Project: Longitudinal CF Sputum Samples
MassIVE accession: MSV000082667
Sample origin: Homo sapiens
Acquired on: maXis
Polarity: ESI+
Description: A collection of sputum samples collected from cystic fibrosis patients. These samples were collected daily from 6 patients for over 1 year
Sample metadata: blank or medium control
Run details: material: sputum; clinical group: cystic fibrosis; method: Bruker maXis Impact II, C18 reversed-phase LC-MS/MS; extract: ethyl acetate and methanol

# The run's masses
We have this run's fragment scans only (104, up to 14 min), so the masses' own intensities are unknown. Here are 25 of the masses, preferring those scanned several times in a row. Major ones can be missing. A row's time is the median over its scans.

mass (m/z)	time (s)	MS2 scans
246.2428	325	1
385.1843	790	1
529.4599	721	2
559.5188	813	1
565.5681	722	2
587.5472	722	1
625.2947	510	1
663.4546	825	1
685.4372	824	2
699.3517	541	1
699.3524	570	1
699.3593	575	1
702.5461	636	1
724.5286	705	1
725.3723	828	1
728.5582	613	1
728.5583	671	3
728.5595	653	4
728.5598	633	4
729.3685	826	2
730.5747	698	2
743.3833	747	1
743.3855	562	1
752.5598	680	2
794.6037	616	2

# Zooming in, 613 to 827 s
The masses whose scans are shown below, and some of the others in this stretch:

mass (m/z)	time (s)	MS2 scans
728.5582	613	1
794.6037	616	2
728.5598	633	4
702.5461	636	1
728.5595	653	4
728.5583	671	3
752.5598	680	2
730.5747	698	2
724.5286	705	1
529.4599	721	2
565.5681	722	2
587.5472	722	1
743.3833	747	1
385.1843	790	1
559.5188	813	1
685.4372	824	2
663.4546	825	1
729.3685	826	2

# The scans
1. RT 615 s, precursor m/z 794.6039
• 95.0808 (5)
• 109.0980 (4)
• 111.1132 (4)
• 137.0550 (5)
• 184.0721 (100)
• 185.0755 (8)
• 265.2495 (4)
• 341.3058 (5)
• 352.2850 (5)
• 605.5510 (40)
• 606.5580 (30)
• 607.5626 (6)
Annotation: Ion C46H85NO7P+, likely [M+H]+ of C46H84NO7P; structure open. Class: Glycerophospholipids. This scan alone may not settle the call.
Peak formulas, by exact mass: 605.5510 C39H73O4+; 352.2850 C21H38NO3+; 341.3058 C21H41O3+; 265.2495 C18H33O+; 184.0721 C5H15NO4P+

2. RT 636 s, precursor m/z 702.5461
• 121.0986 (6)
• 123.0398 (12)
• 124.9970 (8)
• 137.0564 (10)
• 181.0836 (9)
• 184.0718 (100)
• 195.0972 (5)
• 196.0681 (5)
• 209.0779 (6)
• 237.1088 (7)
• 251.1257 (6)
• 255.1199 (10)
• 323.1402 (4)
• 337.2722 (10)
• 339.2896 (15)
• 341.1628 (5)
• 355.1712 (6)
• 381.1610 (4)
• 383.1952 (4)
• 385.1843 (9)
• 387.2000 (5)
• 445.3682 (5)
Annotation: Composition C39H77NO7P+; not identified further. This scan alone may not settle the call.
Peak formulas, by exact mass: 383.1952 C20H32O5P+; 339.2896 C21H39O3+; 337.2722 C21H37O3+; 251.1257 C14H19O4+; 184.0718 C5H15NO4P+

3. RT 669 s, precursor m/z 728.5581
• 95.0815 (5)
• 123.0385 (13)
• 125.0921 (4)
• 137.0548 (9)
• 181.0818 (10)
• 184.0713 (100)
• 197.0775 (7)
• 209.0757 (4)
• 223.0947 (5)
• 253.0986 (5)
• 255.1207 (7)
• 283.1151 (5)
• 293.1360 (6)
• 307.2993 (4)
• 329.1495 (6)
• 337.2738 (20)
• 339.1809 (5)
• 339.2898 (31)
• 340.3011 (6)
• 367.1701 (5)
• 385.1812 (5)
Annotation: Composition C41H79NO7P+; not identified further. This scan alone may not settle the call.
Peak formulas, by exact mass: 340.3011 C24H38N+; 339.2898 C21H39O3+; 337.2738 C21H37O3+; 329.1495 C16H26O5P+; 307.2993 C21H39O+; 223.0947 C12H15O4+; 184.0713 C5H15NO4P+

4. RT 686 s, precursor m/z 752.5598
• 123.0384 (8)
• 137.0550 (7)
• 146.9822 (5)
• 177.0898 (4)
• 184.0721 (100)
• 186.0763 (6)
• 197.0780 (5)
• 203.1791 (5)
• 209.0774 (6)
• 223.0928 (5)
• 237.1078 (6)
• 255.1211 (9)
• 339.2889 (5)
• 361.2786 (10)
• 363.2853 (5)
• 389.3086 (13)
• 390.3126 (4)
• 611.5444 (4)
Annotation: Best ion formula, uncertain: C43H79NO7P+.
Peak formulas, by exact mass: 363.2853 C23H39O3+; 339.2889 C21H39O3+; 203.1791 C15H23+; 184.0721 C5H15NO4P+; 177.0898 C11H13O2+

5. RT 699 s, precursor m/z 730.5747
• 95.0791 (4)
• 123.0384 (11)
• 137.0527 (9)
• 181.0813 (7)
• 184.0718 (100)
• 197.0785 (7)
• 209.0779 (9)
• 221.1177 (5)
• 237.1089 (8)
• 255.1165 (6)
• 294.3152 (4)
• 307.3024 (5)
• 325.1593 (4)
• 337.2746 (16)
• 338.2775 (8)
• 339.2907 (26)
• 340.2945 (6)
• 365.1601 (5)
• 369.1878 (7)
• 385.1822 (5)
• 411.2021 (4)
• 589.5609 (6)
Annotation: Composition C41H81NO7P+; not identified further. This scan alone may not settle the call.
Peak formulas, by exact mass: 337.2746 C21H37O3+; 294.3152 C20H40N+; 221.1177 C13H17O3+; 197.0785 C10H13O4+; 184.0718 C5H15NO4P+

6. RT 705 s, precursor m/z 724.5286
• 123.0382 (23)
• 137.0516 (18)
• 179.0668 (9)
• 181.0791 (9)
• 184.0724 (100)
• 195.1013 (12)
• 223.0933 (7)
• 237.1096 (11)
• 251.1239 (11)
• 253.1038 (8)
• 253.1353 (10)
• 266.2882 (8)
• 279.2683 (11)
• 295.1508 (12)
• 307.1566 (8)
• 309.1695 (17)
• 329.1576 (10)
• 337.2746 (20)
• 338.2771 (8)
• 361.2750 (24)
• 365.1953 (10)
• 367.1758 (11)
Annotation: Best ion formula, uncertain: C41H75NO7P+.
Peak formulas, by exact mass: 337.2746 C21H37O3+; 279.2683 C19H35O+; 237.1096 C13H17O4+; 195.1013 C11H15O3+; 184.0724 C5H15NO4P+

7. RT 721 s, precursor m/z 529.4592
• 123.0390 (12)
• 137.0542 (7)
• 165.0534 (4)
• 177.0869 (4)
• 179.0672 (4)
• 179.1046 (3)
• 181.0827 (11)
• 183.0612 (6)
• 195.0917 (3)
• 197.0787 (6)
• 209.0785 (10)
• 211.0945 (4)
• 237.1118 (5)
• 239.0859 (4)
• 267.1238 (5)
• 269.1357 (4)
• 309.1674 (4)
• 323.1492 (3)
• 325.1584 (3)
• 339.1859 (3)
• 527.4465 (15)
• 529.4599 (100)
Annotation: Best ion formula, uncertain: C33H62NaO3+. Another ion of the same compound would help confirm this.

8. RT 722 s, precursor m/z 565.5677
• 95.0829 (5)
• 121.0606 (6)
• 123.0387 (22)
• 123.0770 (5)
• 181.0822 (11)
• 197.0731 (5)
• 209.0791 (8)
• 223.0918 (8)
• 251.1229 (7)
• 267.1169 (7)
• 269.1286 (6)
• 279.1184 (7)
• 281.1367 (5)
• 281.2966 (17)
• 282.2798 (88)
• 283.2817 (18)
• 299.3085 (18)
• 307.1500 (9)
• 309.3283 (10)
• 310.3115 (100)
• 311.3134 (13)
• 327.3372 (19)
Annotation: Tentatively N-[2-(hexadecanoylamino)ethyl]octadecanamide, CCCCCCCCCCCCCCCCCC(=O)NCCNC(=O)CCCCCCCCCCCCCCC or a related isomer (C36H72N2O2, [M+H]+).
Structure candidates for C36H72N2O2 [M+H]+, most likely first: N-[2-(hexadecanoylamino)ethyl]octadecanamide, CCCCCCCCCCCCCCCCCC(=O)NCCNC(=O)CCCCCCCCCCCCCCC: 40%; other: 60%
Peak formulas, by exact mass: 327.3372 C20H43N2O+; 310.3115 C20H40NO+; 309.3283 C20H41N2+; 282.2798 C18H36NO+; 281.2966 C18H37N2+

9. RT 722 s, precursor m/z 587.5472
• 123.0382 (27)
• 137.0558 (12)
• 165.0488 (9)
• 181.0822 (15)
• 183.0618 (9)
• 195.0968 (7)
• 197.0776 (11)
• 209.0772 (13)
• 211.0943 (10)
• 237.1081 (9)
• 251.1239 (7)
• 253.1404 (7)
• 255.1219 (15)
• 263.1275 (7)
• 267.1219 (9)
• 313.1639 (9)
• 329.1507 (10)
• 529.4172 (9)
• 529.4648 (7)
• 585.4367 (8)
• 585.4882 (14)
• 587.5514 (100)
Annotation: Appears at about the same time as scan 8, and the two masses fit one molecule, C36H72N2O2, as [M+H]+ there and [M+Na]+ here. So this ion is probably C36H72N2NaO2+.

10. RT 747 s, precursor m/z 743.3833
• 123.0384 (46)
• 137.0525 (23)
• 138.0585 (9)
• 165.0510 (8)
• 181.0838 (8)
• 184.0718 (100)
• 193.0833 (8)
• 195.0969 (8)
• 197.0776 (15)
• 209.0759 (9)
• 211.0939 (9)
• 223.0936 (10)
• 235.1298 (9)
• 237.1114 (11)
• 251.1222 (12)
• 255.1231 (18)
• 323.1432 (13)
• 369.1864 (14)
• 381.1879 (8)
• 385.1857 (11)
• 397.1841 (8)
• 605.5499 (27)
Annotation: No confident match or formula.

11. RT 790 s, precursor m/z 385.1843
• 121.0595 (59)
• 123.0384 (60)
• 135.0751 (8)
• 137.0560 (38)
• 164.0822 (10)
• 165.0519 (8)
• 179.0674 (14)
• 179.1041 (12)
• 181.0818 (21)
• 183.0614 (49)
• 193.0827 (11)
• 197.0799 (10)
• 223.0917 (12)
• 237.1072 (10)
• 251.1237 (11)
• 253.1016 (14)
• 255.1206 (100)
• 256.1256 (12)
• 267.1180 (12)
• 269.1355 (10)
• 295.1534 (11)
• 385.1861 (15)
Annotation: Reads as calcium adduct ion (CaC17H33N2O3S+).

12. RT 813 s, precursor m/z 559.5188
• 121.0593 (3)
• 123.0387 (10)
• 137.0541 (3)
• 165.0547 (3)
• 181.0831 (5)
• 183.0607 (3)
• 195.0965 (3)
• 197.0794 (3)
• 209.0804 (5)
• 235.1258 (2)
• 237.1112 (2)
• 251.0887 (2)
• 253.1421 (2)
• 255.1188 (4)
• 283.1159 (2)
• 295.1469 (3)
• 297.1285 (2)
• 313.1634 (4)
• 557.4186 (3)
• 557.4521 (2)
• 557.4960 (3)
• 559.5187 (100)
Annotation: Best ion formula, uncertain: C34H68N2NaO2+. Another ion of the same compound would help confirm this.

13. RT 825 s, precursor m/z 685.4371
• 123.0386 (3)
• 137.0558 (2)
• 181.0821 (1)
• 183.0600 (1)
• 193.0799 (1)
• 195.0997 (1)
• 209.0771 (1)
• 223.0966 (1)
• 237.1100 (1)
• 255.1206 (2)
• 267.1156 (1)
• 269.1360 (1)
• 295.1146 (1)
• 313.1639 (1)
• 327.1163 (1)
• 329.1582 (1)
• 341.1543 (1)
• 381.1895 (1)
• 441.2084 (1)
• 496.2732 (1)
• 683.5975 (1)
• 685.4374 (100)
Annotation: Composition C42H63NaO4P+; not identified further. Another ion of the same compound would help confirm this.

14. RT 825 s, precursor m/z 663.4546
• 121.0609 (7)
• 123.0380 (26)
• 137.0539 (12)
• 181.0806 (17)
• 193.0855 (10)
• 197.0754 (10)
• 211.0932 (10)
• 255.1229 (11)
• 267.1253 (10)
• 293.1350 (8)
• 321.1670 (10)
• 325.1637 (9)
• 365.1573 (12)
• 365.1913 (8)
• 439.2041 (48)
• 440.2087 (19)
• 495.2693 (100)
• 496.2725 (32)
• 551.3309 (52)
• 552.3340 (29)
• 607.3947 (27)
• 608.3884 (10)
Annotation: Composition C42H64O4P+; not identified further.

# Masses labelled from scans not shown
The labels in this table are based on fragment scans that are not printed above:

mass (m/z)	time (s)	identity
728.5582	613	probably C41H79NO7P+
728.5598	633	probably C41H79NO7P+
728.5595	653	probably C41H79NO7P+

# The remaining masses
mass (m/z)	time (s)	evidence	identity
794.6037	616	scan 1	probably C46H84NO7P [M+H]+
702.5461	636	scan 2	probably C39H77NO7P+
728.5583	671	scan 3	probably C41H79NO7P+
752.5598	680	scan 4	tentatively C43H79NO7P+
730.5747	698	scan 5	probably C41H81NO7P+
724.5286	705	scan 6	tentatively C41H75NO7P+
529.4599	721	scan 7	tentatively C33H62NaO3+
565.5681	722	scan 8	tentatively N-[2-(hexadecanoylamino)ethyl]octadecanamide or an isomer, C36H72N2O2 [M+H]+, usually a lab contaminant
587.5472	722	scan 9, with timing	probably [M+Na]+ of the molecule that gives 565.5681 (tentatively N-[2-(hexadecanoylamino)ethyl]octadecanamide or an isomer), usually a lab contaminant
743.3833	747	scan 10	no label
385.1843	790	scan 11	probably a calcium adduct ion
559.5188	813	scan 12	tentatively C34H68N2NaO2+
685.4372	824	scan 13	probably C42H63NaO4P+
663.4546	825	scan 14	probably C42H64O4P+
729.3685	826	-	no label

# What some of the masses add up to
- At 722 s, 2 masses probably come from one molecule, tentatively N-[2-(hexadecanoylamino)ethyl]octadecanamide or an isomer (C36H72N2O2), usually a lab contaminant: 565.5681 [M+H]+ and 587.5472 [M+Na]+.